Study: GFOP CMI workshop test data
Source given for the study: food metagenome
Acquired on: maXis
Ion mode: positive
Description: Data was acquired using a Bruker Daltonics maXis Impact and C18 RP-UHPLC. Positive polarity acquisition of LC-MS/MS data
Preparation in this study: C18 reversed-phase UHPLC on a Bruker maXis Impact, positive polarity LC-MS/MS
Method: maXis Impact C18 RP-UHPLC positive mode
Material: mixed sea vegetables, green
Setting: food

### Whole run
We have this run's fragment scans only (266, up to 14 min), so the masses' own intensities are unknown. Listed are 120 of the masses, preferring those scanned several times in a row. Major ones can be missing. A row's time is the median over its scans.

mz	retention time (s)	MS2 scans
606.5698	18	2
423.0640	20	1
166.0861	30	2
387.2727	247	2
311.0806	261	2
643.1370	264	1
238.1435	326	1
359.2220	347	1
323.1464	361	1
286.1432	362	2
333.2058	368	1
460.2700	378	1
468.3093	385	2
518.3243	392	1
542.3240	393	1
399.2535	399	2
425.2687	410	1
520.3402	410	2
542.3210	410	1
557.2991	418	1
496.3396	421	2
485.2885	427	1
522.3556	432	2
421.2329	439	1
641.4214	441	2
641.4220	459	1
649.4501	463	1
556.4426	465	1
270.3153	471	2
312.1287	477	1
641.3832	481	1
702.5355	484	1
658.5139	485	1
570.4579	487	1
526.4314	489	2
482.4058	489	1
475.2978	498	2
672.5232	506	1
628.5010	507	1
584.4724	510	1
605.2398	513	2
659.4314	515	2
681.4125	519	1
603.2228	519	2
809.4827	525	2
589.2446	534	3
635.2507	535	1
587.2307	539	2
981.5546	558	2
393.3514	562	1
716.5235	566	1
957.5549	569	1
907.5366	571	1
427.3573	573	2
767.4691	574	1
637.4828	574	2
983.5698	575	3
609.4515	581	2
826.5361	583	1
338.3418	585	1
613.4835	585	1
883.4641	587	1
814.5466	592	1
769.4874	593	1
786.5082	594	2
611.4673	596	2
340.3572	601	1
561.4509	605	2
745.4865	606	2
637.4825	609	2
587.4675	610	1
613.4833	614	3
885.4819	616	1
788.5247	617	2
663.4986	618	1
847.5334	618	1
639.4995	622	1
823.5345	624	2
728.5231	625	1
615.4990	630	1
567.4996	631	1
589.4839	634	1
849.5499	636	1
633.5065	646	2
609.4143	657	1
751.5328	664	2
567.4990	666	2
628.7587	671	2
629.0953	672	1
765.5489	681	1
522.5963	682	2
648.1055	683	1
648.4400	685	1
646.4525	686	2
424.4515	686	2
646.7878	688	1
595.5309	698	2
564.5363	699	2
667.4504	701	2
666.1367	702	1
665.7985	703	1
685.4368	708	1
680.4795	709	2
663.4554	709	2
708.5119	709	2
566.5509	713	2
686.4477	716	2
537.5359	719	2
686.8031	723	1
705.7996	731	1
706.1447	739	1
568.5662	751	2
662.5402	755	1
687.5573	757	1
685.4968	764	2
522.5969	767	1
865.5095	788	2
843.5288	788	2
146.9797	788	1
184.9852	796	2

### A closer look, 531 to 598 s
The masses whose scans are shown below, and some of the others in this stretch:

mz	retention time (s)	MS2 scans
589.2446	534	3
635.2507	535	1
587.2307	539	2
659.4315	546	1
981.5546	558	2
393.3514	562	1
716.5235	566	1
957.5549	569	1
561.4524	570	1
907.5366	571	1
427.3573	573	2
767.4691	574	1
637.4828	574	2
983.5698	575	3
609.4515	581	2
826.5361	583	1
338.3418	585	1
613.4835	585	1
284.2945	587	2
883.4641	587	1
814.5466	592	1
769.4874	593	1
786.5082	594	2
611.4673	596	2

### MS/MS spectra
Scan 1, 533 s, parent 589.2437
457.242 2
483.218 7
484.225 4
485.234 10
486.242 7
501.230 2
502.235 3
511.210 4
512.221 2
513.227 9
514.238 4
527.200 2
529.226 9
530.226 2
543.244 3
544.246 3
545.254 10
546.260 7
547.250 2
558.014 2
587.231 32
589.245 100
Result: Tentative composition C35H33N4O5+.

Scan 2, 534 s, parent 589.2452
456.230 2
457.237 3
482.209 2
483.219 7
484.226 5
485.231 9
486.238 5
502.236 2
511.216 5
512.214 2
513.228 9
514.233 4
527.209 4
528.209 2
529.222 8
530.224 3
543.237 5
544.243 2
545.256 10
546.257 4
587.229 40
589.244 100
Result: Tentative composition C35H33N4O5+.

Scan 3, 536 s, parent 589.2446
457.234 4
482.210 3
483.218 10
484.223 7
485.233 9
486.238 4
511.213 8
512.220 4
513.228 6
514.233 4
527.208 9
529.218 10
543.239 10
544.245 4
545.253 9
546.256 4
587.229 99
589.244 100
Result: Tentative composition C35H33N4O5+.

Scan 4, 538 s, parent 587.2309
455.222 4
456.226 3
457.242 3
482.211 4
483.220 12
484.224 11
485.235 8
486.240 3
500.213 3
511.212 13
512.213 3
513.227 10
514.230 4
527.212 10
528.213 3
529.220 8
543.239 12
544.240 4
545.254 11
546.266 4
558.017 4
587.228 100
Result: Losses from the precursor: CO2 to 543.239, C2H2O3 to 513.227. Formula: undetermined. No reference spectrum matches.

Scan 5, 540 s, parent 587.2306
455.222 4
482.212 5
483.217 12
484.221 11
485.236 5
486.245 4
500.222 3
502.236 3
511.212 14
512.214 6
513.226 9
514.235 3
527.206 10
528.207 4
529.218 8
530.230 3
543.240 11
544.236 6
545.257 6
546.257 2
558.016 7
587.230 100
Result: Losses from the precursor: CO2 to 543.240, C2H4O2 to 527.206. Formula: undetermined. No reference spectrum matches.

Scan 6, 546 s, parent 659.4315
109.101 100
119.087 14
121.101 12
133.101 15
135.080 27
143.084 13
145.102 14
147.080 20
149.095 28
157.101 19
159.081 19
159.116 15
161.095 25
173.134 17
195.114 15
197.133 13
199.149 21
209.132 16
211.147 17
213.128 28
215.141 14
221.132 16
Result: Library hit: Fucoxanthin; C42H58O6; [M+H]+; CC(=O)OC1CC(C)(C)C(=C=CC(C)=CC=CC(C)=CC=CC=C(C)C=CC=C(C)C(=O)CC23OC2(C)CC(O)CC3(C)C)C(C)(O)C1.
Fragment ions:
- 109.101 = C8H13+
- 121.101 = C9H13+
- 133.101 = C10H13+
- 135.080 = C9H11O+
- 145.102 = C11H13+
- 147.080 = C10H11O+
- 149.095 = C10H13O+
- 157.101 = C12H13+
- 159.116 = C12H15+
- 197.133 = C15H17+
- 209.132 = C16H17+
- 211.147 = C16H19+
- 221.132 = C17H17+

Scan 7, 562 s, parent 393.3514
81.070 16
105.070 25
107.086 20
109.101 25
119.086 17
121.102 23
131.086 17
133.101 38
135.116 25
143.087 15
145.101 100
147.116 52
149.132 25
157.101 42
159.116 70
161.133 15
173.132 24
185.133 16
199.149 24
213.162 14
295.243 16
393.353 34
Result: Tentative composition C29H45+.
Fragment ions:
- 81.070 = C6H9+
- 105.070 = C8H9+
- 107.086 = C8H11+
- 109.101 = C8H13+
- 119.086 = C9H11+
- 121.102 = C9H13+
- 133.101 = C10H13+
- 135.116 = C10H15+
- 145.101 = C11H13+
- 147.116 = C11H15+
- 149.132 = C11H17+
- 157.101 = C12H13+
- 159.116 = C12H15+
- 161.133 = C12H17+
- 173.132 = C13H17+
- 185.133 = C14H17+
- 199.149 = C15H19+
- 295.243 = C22H31+
- 393.353 = C29H45+ precursor

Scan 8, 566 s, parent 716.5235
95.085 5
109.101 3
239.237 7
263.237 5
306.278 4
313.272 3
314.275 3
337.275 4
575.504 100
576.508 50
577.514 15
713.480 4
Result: Level 3: PE 34:2 | C39H74NO8P | [M+H]+. Only the total of carbons and double bonds is known.
Fragment ions:
- 95.085 = C7H11+
- 239.237 = C16H31O+
- 263.237 = C18H31O+
- 306.278 = C20H36NO+
- 575.504 = C37H67O4+

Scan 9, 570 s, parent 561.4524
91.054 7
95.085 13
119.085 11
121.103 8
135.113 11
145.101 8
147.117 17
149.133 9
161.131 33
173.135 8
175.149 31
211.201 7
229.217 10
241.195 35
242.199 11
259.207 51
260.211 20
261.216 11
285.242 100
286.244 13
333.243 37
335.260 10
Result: Tentative composition C35H61O5+.
Fragment ions:
- 91.054 = C7H7+
- 95.085 = C7H11+
- 119.085 = C9H11+
- 145.101 = C11H13+
- 147.117 = C11H15+
- 149.133 = C11H17+
- 161.131 = C12H17+
- 241.195 = C18H25+
- 285.242 = C17H33O3+
- 333.243 = C21H33O3+

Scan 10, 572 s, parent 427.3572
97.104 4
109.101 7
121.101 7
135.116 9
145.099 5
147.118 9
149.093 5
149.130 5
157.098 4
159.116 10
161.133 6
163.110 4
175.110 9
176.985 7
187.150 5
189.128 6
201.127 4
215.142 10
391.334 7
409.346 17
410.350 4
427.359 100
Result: Losses from the precursor: H2O to 409.346, 2 H2O to 391.334. Tentative formulas, best first: C29H47O2+ 0.94. If C29H47O2+: fragments: 409.346 C29H45O+, 391.334 C29H43+, 215.142 C15H19O+, 201.127 C14H17O+, 161.133 C12H17+, 159.116 C12H15+, 135.116 C10H15+, 121.101 C9H13+, 109.101 C8H13+. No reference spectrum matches.

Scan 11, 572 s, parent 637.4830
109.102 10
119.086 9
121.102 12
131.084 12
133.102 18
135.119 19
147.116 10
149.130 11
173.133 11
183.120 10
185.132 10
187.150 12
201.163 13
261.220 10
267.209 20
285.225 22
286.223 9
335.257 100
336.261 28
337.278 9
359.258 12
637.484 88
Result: By mass alone: 147.116 C11H15+, 133.102 C10H13+, 121.102 C9H13+. Formula: undetermined. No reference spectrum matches.

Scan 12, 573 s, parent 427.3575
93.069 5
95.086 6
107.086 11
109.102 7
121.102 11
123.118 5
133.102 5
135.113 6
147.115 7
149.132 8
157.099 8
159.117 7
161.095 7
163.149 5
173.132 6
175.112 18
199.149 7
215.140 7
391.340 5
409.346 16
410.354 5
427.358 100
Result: C29H47O2+; most likely C29H46O2 as [M+H]+. No structure assigned.
Chance of each structure for C29H46O2 [M+H]+:
- 22% 7-Oxostigmasterol, CCC(C=CC(C)C1CCC2C3C(=O)C=C4CC(O)CCC4(C)C3CCC12C)C(C)C
- 11% CC(C)CCCC(C)C1C(O)CC2C3CC=C4C5(CC5)C(=O)CCC4(C)C3CCC21C
- 8% CC(C)CCCC(C)C1CC(O)C2C3CC=C4C5(CC5)C(=O)CCC4(C)C3CCC12C
- 59% none of these
Fragment ions:
- 93.069 = C7H9+
- 95.086 = C7H11+
- 107.086 = C8H11+
- 109.102 = C8H13+
- 149.132 = C11H17+
- 159.117 = C12H15+
- 161.095 = C11H13O+
- 163.149 = C12H19+
- 173.132 = C13H17+
- 175.112 = C12H15O+
- 409.346 = C29H45O+
- 410.354 = C29H46O+•
- 427.358 = C29H47O2+ precursor

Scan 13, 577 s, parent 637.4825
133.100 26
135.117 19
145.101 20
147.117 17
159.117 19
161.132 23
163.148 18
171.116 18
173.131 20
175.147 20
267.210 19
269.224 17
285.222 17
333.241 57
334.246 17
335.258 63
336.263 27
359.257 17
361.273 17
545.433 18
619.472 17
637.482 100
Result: C41H65O5+; most likely C41H64O5 as [M+H]+. No structure assigned.
Fragment ions:
- 133.100 = C10H13+
- 135.117 = C10H15+
- 145.101 = C11H13+
- 147.117 = C11H15+
- 159.117 = C12H15+
- 161.132 = C12H17+
- 163.148 = C12H19+
- 171.116 = C13H15+
- 175.147 = C13H19+
- 267.210 = C20H27+
- 285.222 = C20H29O+
- 333.241 = C21H33O3+
- 335.258 = C21H35O3+
- 359.257 = C23H35O3+
- 361.273 = C23H37O3+
- 545.433 = C38H57O2+
- 619.472 = C41H63O4+
- 637.482 = C41H65O5+ precursor

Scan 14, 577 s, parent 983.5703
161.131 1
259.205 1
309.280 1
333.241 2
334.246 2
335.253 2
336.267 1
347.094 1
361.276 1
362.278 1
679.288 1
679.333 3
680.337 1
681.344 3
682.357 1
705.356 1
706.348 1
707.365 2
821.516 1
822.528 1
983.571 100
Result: Losses from the precursor: C6H10O5 to 821.516. By mass alone: 161.131 C12H17+. Formula: undetermined. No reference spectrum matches.

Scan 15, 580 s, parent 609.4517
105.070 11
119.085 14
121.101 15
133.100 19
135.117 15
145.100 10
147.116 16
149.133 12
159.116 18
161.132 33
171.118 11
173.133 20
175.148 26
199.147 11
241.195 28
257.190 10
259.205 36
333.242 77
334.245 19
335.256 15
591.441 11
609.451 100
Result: Tentative composition C39H61O5+.
Fragment ions:
- 105.070 = C8H9+
- 119.085 = C9H11+
- 121.101 = C9H13+
- 133.100 = C10H13+
- 135.117 = C10H15+
- 147.116 = C11H15+
- 149.133 = C11H17+
- 159.116 = C12H15+
- 161.132 = C12H17+
- 175.148 = C13H19+
- 199.147 = C15H19+
- 241.195 = C18H25+
- 257.190 = C18H25O+
- 259.205 = C18H27O+
- 333.242 = C21H33O3+
- 335.256 = C21H35O3+
- 591.441 = C39H59O4+
- 609.451 = C39H61O5+ precursor

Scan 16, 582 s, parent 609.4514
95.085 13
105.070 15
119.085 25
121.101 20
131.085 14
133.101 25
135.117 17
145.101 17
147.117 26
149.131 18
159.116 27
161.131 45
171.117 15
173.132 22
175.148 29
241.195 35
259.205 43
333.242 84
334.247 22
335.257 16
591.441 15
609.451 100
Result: Tentative composition C39H61O5+.
Fragment ions:
- 95.085 = C7H11+
- 105.070 = C8H9+
- 119.085 = C9H11+
- 121.101 = C9H13+
- 131.085 = C10H11+
- 133.101 = C10H13+
- 135.117 = C10H15+
- 145.101 = C11H13+
- 147.117 = C11H15+
- 159.116 = C12H15+
- 161.131 = C12H17+
- 171.117 = C13H15+
- 173.132 = C13H17+
- 175.148 = C13H19+
- 241.195 = C18H25+
- 259.205 = C18H27O+
- 333.242 = C21H33O3+
- 335.257 = C21H35O3+
- 591.441 = C39H59O4+
- 609.451 = C39H61O5+ precursor

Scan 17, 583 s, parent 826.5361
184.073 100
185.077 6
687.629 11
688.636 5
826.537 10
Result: Level 3: PC 40:10 | C48H76NO8P | [M+H]+. Sum composition; the individual chains are not resolved.
Fragment ions:
- 184.073 = C5H15NO4P+
- 826.537 = C48H77NO8P+ precursor

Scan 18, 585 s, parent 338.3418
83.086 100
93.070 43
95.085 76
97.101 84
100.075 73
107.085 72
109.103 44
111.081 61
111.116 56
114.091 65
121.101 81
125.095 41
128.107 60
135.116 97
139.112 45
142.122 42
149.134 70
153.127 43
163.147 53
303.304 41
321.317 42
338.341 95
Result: C22H44NO+; most likely C22H43NO as [M+H]+. No structure assigned. Likely class: Fatty Acyls.
Fragment ions:
- 83.086 = C6H11+
- 93.070 = C7H9+
- 95.085 = C7H11+
- 97.101 = C7H13+
- 100.075 = C5H10NO+
- 107.085 = C8H11+
- 111.081 = C7H11O+
- 114.091 = C6H12NO+
- 121.101 = C9H13+
- 128.107 = C7H14NO+
- 135.116 = C10H15+
- 139.112 = C9H15O+
- 142.122 = C8H16NO+
- 153.127 = C10H17O+
- 163.147 = C12H19+
- 303.304 = C22H39+
- 338.341 = C22H44NO+ precursor

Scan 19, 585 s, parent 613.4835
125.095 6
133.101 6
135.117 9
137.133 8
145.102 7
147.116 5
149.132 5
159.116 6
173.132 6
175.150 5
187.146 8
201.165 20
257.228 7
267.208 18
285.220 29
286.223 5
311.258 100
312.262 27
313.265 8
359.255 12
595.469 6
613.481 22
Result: C39H65O5+; most likely C39H64O5 as [M+H]+. No structure assigned.
Fragment ions:
- 125.095 = C8H13O+
- 133.101 = C10H13+
- 135.117 = C10H15+
- 137.133 = C10H17+
- 147.116 = C11H15+
- 149.132 = C11H17+
- 159.116 = C12H15+
- 173.132 = C13H17+
- 285.220 = C20H29O+
- 311.258 = C19H35O3+
- 595.469 = C39H63O4+
- 613.481 = C39H65O5+ precursor

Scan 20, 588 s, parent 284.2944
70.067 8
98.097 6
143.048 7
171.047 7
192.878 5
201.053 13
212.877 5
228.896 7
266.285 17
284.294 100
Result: C18H38NO+; most likely C18H37NO as [M+H]+. No structure assigned.

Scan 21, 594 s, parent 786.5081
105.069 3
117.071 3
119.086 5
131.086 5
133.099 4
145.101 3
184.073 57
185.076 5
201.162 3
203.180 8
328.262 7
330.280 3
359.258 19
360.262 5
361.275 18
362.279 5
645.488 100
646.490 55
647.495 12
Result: Ion formula C45H73NO8P+; adduct and structure open. Likely class: Glycerophospholipids.
Fragment ions:
- 119.086 = C9H11+
- 131.086 = C10H11+
- 184.073 = C5H15NO4P+
- 203.180 = C15H23+
- 328.262 = C22H34NO+
- 359.258 = C23H35O3+
- 645.488 = C43H65O4+

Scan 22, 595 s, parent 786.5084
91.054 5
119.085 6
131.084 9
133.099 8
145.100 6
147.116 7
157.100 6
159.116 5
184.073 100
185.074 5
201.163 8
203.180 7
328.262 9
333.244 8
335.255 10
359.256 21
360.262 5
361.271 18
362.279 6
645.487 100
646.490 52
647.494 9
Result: Ion formula C45H73NO8P+; adduct and structure open. Likely class: Glycerophospholipids.
Fragment ions:
- 91.054 = C7H7+
- 119.085 = C9H11+
- 131.084 = C10H11+
- 145.100 = C11H13+
- 147.116 = C11H15+
- 159.116 = C12H15+
- 184.073 = C5H15NO4P+
- 201.163 = C15H21+
- 203.180 = C15H23+
- 328.262 = C22H34NO+
- 359.256 = C23H35O3+
- 361.271 = C23H37O3+
- 362.279 = C19H41NO3P+
- 645.487 = C43H65O4+

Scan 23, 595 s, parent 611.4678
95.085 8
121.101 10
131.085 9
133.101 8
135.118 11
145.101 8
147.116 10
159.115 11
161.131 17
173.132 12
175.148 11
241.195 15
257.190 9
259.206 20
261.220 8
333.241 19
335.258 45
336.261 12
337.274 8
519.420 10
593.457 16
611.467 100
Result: Ion formula C39H63O5+; adduct and structure open.
Fragment ions:
- 95.085 = C7H11+
- 121.101 = C9H13+
- 131.085 = C10H11+
- 133.101 = C10H13+
- 145.101 = C11H13+
- 147.116 = C11H15+
- 173.132 = C13H17+
- 175.148 = C13H19+
- 241.195 = C18H25+
- 257.190 = C18H25O+
- 259.206 = C18H27O+
- 261.220 = C18H29O+
- 333.241 = C21H33O3+
- 335.258 = C21H35O3+
- 337.274 = C21H37O3+
- 519.420 = C36H55O2+
- 593.457 = C39H61O4+
- 611.467 = C39H63O5+ precursor

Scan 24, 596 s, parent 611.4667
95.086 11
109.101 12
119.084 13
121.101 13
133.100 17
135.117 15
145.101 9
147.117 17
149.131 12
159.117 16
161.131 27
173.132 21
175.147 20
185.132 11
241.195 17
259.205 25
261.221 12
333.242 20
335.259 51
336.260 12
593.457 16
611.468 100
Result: Ion formula C39H63O5+; adduct and structure open.
Fragment ions:
- 95.086 = C7H11+
- 109.101 = C8H13+
- 119.084 = C9H11+
- 121.101 = C9H13+
- 133.100 = C10H13+
- 135.117 = C10H15+
- 145.101 = C11H13+
- 147.117 = C11H15+
- 149.131 = C11H17+
- 159.117 = C12H15+
- 161.131 = C12H17+
- 173.132 = C13H17+
- 175.147 = C13H19+
- 185.132 = C14H17+
- 241.195 = C18H25+
- 259.205 = C18H27O+
- 261.221 = C18H29O+
- 333.242 = C21H33O3+
- 335.259 = C21H35O3+
- 593.457 = C39H61O4+
- 611.468 = C39H63O5+ precursor

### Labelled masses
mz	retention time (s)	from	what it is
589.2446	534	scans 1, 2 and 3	tentatively C35H33N4O5+
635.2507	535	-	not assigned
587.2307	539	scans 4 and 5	not assigned
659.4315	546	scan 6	putatively Fucoxanthin, C42H58O6 [M+H]+
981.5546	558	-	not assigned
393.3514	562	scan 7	tentatively C29H45+
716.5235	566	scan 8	PE 34:2, C39H74NO8P [M+H]+
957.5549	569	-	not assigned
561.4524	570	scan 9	tentatively C35H61O5+
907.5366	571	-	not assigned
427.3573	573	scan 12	probably C29H46O2 [M+H]+
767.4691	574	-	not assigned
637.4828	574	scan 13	probably C41H64O5 [M+H]+
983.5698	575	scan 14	not assigned
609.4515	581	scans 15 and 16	tentatively C39H61O5+
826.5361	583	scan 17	PC 40:10, C48H76NO8P [M+H]+
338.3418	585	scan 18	probably C22H43NO [M+H]+
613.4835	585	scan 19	probably C39H64O5 [M+H]+
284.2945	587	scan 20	probably C18H37NO [M+H]+
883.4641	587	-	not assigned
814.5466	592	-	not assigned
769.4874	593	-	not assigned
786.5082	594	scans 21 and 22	C45H73NO8P+
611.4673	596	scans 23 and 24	C39H63O5+